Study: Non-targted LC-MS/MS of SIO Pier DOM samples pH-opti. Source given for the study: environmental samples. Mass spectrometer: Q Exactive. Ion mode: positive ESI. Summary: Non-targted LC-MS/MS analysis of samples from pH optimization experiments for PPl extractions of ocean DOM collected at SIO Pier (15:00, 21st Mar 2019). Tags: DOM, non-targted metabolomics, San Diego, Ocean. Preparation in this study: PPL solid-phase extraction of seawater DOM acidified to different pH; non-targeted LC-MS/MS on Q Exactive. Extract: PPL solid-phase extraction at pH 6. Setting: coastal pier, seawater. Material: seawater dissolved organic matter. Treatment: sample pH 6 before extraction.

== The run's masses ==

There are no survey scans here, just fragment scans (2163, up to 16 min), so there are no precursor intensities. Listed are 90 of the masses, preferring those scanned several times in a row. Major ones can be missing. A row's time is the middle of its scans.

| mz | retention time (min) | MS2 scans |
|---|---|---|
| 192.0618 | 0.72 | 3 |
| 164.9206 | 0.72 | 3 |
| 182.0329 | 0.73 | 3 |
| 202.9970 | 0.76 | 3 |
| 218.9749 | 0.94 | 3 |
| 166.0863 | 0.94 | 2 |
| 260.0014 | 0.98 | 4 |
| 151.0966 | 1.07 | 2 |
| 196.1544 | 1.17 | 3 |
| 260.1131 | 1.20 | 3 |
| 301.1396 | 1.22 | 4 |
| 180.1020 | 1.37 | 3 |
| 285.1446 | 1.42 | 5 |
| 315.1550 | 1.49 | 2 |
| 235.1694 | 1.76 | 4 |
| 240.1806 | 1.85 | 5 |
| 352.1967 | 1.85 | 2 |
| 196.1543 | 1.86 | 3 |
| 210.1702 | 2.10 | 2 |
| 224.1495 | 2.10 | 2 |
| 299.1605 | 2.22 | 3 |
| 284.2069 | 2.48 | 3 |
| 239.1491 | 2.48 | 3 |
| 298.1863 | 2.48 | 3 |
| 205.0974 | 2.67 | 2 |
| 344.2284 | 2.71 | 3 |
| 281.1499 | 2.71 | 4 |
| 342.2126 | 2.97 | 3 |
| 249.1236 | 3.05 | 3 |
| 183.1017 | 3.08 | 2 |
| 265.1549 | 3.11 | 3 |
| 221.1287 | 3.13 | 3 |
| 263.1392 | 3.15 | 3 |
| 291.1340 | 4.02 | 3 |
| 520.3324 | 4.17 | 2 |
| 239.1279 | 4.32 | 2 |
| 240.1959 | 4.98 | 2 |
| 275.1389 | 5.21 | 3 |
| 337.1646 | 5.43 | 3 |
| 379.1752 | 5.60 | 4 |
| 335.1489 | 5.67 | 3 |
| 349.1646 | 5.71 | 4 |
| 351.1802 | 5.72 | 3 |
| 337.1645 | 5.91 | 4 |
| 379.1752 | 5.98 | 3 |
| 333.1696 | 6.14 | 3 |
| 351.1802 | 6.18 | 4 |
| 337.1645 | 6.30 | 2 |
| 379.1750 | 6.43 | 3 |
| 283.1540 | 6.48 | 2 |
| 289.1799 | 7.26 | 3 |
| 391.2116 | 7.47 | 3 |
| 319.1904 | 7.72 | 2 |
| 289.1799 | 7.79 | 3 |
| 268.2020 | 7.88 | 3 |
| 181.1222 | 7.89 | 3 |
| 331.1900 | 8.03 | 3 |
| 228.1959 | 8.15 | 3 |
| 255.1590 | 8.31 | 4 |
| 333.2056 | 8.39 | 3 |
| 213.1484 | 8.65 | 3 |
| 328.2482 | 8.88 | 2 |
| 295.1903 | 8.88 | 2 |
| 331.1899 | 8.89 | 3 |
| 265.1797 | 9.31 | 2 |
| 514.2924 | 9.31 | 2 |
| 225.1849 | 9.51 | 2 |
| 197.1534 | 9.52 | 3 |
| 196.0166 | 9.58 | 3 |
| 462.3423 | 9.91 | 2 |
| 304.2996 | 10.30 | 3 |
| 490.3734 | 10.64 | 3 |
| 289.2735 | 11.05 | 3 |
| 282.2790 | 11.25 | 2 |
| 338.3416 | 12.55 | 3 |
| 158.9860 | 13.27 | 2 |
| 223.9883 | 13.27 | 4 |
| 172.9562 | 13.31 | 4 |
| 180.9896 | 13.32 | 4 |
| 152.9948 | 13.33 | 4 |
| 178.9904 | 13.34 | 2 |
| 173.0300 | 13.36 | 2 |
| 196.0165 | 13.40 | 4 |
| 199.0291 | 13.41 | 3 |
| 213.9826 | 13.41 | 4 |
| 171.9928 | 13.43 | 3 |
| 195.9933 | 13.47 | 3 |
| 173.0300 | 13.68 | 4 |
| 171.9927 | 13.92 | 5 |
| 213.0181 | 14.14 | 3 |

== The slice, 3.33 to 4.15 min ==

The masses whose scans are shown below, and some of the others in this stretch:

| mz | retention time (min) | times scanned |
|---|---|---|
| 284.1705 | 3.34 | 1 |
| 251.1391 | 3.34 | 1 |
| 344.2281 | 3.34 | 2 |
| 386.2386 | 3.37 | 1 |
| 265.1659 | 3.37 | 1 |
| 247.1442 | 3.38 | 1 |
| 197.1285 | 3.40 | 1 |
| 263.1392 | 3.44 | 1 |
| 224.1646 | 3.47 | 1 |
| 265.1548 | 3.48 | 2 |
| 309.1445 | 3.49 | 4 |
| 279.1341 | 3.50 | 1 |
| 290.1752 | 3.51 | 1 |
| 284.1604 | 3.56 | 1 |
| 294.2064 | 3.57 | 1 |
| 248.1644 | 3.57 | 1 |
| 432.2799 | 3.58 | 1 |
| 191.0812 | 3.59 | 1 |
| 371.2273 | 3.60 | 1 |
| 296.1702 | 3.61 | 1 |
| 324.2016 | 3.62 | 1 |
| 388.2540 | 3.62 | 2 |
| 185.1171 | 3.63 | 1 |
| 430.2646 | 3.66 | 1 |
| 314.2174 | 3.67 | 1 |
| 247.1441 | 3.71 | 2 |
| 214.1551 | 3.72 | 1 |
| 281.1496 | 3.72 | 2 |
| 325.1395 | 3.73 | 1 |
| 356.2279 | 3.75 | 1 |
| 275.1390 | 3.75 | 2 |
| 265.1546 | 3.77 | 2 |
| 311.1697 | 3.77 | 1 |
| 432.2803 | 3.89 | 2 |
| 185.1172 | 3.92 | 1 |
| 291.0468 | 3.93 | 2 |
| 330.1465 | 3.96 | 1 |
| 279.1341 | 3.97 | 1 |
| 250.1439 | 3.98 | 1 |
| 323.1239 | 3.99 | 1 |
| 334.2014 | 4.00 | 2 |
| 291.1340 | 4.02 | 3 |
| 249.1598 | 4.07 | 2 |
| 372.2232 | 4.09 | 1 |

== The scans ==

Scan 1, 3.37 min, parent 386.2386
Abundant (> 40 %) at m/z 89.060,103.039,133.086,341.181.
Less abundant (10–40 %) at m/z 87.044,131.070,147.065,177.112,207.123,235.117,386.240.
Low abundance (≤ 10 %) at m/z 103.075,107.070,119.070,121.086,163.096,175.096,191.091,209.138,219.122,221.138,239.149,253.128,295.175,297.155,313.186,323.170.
Ion C16H36NO9+, likely [M+NH4]+ of C16H32O9; structure open.
Peaks: m/z 87.044 C4H7O2+; m/z 89.060 C4H9O2+; m/z 103.039 C4H7O3+; m/z 103.075 C5H11O2+; m/z 107.070 C4H11O3+; m/z 121.086 C5H13O3+; m/z 131.070 C6H11O3+; m/z 133.086 C6H13O3+; m/z 147.065 C6H11O4+; m/z 163.096 C7H15O4+; m/z 175.096 C8H15O4+; m/z 177.112 C8H17O4+; m/z 191.091 C8H15O5+; m/z 207.123 C9H19O5+; m/z 221.138 C10H21O5+; m/z 295.175 C13H27O7+; m/z 313.186 C13H29O8+; m/z 323.170 C14H27O8+; m/z 341.181 C14H29O9+; m/z 386.240 precursor
Candidates for C16H32O9 [M+NH4]+, with the chance of each: 14% CCOC(=O)COCCOCCOCCOCCOCCOCCO; 86% none of these

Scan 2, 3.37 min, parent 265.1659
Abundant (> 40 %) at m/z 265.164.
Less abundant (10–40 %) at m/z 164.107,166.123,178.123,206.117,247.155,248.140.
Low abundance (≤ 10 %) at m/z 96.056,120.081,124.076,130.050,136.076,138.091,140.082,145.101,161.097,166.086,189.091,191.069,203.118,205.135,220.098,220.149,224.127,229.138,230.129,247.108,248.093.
Neutral losses: NH3 to 248.140, H2O to 247.155. By mass alone: 166.123 C10H16NO+, 166.086 C9H12NO2+, 164.107 C10H14NO+, 145.101 C11H13+, 140.082 C6H10N3O+, 138.091 C8H12NO+, 124.076 C7H10NO+, 120.081 C8H10N+, 96.056 C4H6N3+.

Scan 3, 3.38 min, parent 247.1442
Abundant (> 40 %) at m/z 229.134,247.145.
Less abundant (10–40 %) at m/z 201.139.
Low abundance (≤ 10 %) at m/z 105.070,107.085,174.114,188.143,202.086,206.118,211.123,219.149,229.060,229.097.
Ion formula C14H19N2O2+; adduct and structure open.
Peaks: m/z 201.139 C13H17N2+; m/z 211.123 C14H15N2+; m/z 219.149 C13H19N2O+; m/z 229.134 C14H17N2O+; m/z 247.145 precursor

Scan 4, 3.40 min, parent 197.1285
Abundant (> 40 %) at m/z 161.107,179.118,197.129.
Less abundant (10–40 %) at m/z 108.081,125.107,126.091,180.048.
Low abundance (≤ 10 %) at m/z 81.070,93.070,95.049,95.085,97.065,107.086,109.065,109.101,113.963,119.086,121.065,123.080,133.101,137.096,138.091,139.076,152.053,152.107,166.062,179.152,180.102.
Ion formula C10H17N2O2+; adduct and structure open.
Peaks: m/z 81.070 C6H9+; m/z 93.070 C7H9+; m/z 95.049 C6H7O+; m/z 95.085 C7H11+; m/z 97.065 C6H9O+; m/z 107.086 C8H11+; m/z 108.081 C7H10N+; m/z 109.065 C7H9O+; m/z 109.101 C8H13+; m/z 121.065 C8H9O+; m/z 123.080 C8H11O+; m/z 125.107 C7H13N2+; m/z 126.091 C7H12NO+; m/z 137.096 C9H13O+; m/z 138.091 C8H12NO+; m/z 139.076 C8H11O2+; m/z 152.107 C9H14NO+; m/z 161.107 C10H13N2+; m/z 179.118 C10H15N2O+; m/z 180.102 C10H14NO2+; m/z 197.129 precursor

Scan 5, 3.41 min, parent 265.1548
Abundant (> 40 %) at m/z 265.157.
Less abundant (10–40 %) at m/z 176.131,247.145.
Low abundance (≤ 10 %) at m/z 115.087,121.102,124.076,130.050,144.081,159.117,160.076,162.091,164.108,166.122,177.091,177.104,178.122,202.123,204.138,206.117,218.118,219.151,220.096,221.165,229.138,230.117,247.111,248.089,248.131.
Neutral losses: H2O + NH3 to 230.117, CO2 to 221.165. By mass alone: 166.122 C10H16NO+, 144.081 C10H10N+, 130.050 C5H8NO3+, 124.076 C7H10NO+, 121.102 C9H13+, 115.087 C5H11N2O+.

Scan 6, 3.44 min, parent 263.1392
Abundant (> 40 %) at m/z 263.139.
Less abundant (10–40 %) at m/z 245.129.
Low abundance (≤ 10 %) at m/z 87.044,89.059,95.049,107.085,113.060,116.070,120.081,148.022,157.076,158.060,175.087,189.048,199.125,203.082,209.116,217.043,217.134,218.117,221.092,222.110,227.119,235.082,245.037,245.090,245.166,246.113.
Ion formula probably C14H19N2O3+.
Peaks: m/z 87.044 C4H7O2+; m/z 95.049 C6H7O+; m/z 107.085 C8H11+; m/z 113.060 C6H9O2+; m/z 116.070 C5H10NO2+; m/z 120.081 C8H10N+; m/z 157.076 C10H9N2+; m/z 158.060 C10H8NO+; m/z 175.087 C10H11N2O+; m/z 203.082 C11H11N2O2+; m/z 209.116 C12H17O3+; m/z 217.134 C13H17N2O+; m/z 218.117 C13H16NO2+; m/z 221.092 C11H13N2O3+; m/z 245.129 C14H17N2O2+; m/z 246.113 C14H16NO3+; m/z 263.139 precursor

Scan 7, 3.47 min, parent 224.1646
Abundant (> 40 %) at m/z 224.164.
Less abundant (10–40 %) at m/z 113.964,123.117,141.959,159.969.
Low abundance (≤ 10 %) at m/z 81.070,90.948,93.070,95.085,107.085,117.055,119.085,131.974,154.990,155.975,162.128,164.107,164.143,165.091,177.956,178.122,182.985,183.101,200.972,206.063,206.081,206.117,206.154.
Ion formula probably C13H22NO2+. This spectrum alone may not be enough to confirm it.

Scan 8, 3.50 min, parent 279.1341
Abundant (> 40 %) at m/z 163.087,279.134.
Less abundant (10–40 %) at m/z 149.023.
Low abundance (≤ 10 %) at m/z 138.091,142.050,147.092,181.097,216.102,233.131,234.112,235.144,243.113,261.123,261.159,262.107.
Ion formula probably C14H19N2O4+.
Peaks: m/z 138.091 C8H12NO+; m/z 142.050 C6H8NO3+; m/z 149.023 C8H5O3+; m/z 163.087 C9H11N2O+; m/z 181.097 C9H13N2O2+; m/z 261.123 C14H17N2O3+; m/z 279.134 precursor

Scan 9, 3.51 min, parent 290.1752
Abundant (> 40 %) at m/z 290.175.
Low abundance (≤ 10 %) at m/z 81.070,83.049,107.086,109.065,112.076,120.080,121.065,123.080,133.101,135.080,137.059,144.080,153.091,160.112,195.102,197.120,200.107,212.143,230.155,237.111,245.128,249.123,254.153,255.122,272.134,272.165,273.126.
Ion formula C17H24NO3+; adduct and structure open.
Peaks: m/z 81.070 C6H9+; m/z 83.049 C5H7O+; m/z 107.086 C8H11+; m/z 109.065 C7H9O+; m/z 112.076 C6H10NO+; m/z 120.080 C8H10N+; m/z 121.065 C8H9O+; m/z 123.080 C8H11O+; m/z 133.101 C10H13+; m/z 135.080 C9H11O+; m/z 137.059 C8H9O2+; m/z 144.080 C10H10N+; m/z 153.091 C9H13O2+; m/z 160.112 C11H14N+; m/z 195.102 C11H15O3+; m/z 197.120 C14H15N+•; m/z 200.107 C13H14NO+; m/z 212.143 C15H18N+; m/z 254.153 C17H20NO+; m/z 272.165 C17H22NO2+; m/z 290.175 precursor

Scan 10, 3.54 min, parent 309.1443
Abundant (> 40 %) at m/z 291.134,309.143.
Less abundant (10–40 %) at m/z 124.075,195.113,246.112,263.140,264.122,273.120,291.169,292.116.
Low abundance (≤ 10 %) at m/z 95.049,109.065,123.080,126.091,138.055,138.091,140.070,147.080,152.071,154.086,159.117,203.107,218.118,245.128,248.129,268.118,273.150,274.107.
Ion formula C15H21N2O5+; adduct and structure open.
Peaks: m/z 95.049 C6H7O+; m/z 109.065 C7H9O+; m/z 123.080 C8H11O+; m/z 124.075 C7H10NO+; m/z 126.091 C7H12NO+; m/z 138.055 C7H8NO2+; m/z 138.091 C8H12NO+; m/z 140.070 C7H10NO2+; m/z 147.080 C10H11O+; m/z 152.071 C8H10NO2+; m/z 154.086 C8H12NO2+; m/z 159.117 C12H15+; m/z 195.113 C10H15N2O2+; m/z 203.107 C13H15O2+; m/z 218.118 C13H16NO2+; m/z 245.128 C14H17N2O2+; m/z 246.112 C14H16NO3+; m/z 263.140 C14H19N2O3+; m/z 264.122 C14H18NO4+; m/z 268.118 C13H18NO5+; m/z 274.107 C15H16NO4+; m/z 291.134 C15H19N2O4+; m/z 309.143 precursor

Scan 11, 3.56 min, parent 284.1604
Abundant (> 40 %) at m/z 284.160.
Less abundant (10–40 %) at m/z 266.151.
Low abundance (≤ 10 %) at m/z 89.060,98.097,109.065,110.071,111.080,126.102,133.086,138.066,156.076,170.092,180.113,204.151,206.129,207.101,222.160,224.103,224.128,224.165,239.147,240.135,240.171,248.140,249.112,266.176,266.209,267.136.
Ion formula probably C13H22N3O4+.
Peaks: m/z 89.060 C4H9O2+; m/z 98.097 C6H12N+; m/z 109.065 C7H9O+; m/z 110.071 C5H8N3+; m/z 111.080 C7H11O+; m/z 126.102 C6H12N3+; m/z 133.086 C6H13O3+; m/z 138.066 C6H8N3O+; m/z 156.076 C6H10N3O2+; m/z 170.092 C7H12N3O2+; m/z 180.113 C9H14N3O+; m/z 206.129 C11H16N3O+; m/z 207.101 C12H15O3+; m/z 222.160 C12H20N3O+; m/z 224.103 C10H14N3O3+; m/z 224.128 C12H18NO3+; m/z 240.135 C11H18N3O3+; m/z 240.171 C12H22N3O2+; m/z 266.151 C13H20N3O3+; m/z 284.160 precursor

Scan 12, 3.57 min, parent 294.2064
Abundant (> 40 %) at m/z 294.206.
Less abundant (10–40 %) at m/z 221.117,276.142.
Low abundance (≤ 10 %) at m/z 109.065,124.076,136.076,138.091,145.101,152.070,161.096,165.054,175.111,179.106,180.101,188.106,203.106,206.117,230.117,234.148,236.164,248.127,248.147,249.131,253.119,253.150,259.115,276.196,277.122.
Ion formula C17H28NO3+; adduct and structure open.
Peaks: m/z 109.065 C7H9O+; m/z 124.076 C7H10NO+; m/z 136.076 C8H10NO+; m/z 138.091 C8H12NO+; m/z 145.101 C11H13+; m/z 152.070 C8H10NO2+; m/z 161.096 C11H13O+; m/z 165.054 C9H9O3+; m/z 175.111 C12H15O+; m/z 179.106 C11H15O2+; m/z 180.101 C10H14NO2+; m/z 206.117 C12H16NO2+; m/z 221.117 C13H17O3+; m/z 234.148 C14H20NO2+; m/z 236.164 C14H22NO2+; m/z 276.196 C17H26NO2+; m/z 294.206 precursor

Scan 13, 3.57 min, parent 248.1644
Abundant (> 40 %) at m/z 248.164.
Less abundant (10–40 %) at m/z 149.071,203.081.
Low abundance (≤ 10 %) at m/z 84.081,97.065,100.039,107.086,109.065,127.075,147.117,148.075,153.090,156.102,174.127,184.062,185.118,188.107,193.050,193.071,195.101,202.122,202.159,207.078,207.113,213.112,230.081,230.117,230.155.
Ion formula probably C15H22NO2+.

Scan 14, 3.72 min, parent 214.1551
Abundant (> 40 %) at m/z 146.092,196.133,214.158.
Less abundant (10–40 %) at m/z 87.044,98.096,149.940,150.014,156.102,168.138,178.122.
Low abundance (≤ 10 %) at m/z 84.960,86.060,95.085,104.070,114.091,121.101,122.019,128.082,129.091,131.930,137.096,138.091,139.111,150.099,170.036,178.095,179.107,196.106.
Neutral losses: C5H8 to 146.092. By mass alone: 168.138 C10H18NO+, 156.102 C8H14NO2+, 146.092 C5H12N3O2+, 139.111 C9H15O+, 138.091 C8H12NO+, 137.096 C9H13O+, 121.101 C9H13+, 104.070 C4H10NO2+, 98.096 C6H12N+, 95.085 C7H11+, 87.044 C4H7O2+, 86.060 C4H8NO+.

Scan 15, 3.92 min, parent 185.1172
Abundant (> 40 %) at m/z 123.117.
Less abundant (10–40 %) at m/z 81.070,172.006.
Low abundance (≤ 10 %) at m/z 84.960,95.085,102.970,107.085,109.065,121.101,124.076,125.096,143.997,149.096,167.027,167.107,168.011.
Ion C10H17O3+, likely [M+H]+ of C10H16O3; structure open.
Peaks: m/z 81.070 C6H9+; m/z 95.085 C7H11+; m/z 121.101 C9H13+; m/z 123.117 C9H15+; m/z 167.107 C10H15O2+

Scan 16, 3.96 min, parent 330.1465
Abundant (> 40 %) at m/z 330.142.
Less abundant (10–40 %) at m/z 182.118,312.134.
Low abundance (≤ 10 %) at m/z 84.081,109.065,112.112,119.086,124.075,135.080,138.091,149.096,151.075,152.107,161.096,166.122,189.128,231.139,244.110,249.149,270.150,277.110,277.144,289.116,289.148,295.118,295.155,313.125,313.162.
By mass alone: 166.122 C10H16NO+, 152.107 C9H14NO+, 151.075 C9H11O2+, 149.096 C10H13O+, 138.091 C8H12NO+, 135.080 C9H11O+, 124.075 C7H10NO+, 119.086 C9H11+, 112.112 C7H14N+, 109.065 C7H9O+, 84.081 C5H10N+.

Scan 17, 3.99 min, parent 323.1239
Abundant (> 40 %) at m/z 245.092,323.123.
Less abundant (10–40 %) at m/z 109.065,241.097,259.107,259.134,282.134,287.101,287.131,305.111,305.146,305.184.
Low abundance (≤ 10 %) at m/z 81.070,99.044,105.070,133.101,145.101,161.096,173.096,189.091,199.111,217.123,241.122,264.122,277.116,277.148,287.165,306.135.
Ion formula probably C15H19N2O6+.
Peaks: m/z 81.070 C6H9+; m/z 99.044 C5H7O2+; m/z 105.070 C8H9+; m/z 109.065 C7H9O+; m/z 133.101 C10H13+; m/z 145.101 C11H13+; m/z 161.096 C11H13O+; m/z 173.096 C12H13O+; m/z 189.091 C12H13O2+; m/z 199.111 C14H15O+; m/z 217.123 C14H17O2+; m/z 241.097 C14H13N2O2+; m/z 245.092 C13H13N2O3+; m/z 259.107 C14H15N2O3+; m/z 264.122 C14H18NO4+; m/z 287.101 C15H15N2O4+; m/z 323.123 precursor

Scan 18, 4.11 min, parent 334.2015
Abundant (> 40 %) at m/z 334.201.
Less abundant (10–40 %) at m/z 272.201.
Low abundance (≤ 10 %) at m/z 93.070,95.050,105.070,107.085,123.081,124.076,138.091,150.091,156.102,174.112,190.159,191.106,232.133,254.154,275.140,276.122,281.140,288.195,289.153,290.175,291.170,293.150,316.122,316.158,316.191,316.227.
Ion C19H28NO4+, likely [M+H]+ of C19H27NO4; structure open.
Peaks: m/z 93.070 C7H9+; m/z 95.050 C6H7O+; m/z 105.070 C8H9+; m/z 107.085 C8H11+; m/z 123.081 C8H11O+; m/z 124.076 C7H10NO+; m/z 138.091 C8H12NO+; m/z 150.091 C9H12NO+; m/z 156.102 C8H14NO2+; m/z 174.112 C8H16NO3+; m/z 190.159 C13H20N+; m/z 191.106 C12H15O2+; m/z 232.133 C14H18NO2+; m/z 254.154 C17H20NO+; m/z 272.201 C18H26NO+; m/z 276.122 C15H18NO4+; m/z 288.195 C18H26NO2+; m/z 290.175 C17H24NO3+; m/z 316.191 C19H26NO3+; m/z 334.201 precursor

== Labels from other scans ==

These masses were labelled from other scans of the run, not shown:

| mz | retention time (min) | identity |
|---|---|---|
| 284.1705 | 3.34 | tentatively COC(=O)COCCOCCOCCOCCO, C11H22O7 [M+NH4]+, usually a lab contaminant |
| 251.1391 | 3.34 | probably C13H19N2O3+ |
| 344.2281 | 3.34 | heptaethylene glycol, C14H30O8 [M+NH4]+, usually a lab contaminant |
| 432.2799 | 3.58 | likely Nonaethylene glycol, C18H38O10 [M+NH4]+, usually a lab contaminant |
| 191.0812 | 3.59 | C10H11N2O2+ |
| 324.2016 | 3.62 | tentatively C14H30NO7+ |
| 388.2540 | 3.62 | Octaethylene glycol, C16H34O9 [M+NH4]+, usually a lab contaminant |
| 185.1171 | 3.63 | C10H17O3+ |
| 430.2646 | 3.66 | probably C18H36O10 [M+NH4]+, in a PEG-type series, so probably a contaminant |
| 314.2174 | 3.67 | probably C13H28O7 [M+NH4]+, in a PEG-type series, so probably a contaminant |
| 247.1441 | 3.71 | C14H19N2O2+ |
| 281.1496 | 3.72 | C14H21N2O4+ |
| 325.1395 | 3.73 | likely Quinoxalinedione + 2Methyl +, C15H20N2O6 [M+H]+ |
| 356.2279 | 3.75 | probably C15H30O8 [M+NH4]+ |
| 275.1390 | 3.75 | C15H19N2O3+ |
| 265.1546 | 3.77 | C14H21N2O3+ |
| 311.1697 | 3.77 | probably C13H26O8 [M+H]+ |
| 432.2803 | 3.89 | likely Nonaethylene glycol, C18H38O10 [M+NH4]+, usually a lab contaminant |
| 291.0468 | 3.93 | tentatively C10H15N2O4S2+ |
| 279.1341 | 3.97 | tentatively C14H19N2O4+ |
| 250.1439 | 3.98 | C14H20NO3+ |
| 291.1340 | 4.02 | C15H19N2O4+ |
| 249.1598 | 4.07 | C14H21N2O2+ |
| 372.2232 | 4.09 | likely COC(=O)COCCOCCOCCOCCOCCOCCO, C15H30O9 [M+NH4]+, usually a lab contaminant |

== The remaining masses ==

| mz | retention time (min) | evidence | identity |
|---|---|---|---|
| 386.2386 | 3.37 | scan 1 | probably C16H32O9 [M+NH4]+, in a PEG-type series, so probably a contaminant |
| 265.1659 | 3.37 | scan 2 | unlabelled |
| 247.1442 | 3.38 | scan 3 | C14H19N2O2+ |
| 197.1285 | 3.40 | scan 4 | C10H17N2O2+ |
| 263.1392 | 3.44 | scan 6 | tentatively C14H19N2O3+ |
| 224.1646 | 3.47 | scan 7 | tentatively C13H22NO2+ |
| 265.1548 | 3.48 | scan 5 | unlabelled |
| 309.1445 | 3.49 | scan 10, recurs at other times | C15H21N2O5+ (perhaps background, or a peak's tail) |
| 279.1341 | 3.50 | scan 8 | tentatively C14H19N2O4+ |
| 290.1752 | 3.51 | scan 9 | C17H24NO3+ |
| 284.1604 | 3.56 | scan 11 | tentatively C13H22N3O4+ |
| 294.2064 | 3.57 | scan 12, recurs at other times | C17H28NO3+ (perhaps background, or a peak's tail) |
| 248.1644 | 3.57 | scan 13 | tentatively C15H22NO2+ |
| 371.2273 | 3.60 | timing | probably [M+H]+ of the molecule that gives 388.2540 (Octaethylene glycol), usually a lab contaminant |
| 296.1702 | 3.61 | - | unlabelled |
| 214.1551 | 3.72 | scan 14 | unlabelled |
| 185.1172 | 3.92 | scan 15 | probably C10H16O3 [M+H]+ |
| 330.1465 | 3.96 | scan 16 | unlabelled |
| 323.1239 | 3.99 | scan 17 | tentatively C15H19N2O6+ |
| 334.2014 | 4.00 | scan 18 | probably C19H27NO4 [M+H]+ |

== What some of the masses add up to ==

- At 3.62 min, 2 masses probably come from one molecule, Octaethylene glycol (C16H34O9), usually a lab contaminant: 388.2540 [M+NH4]+ and 371.2273 [M+H]+.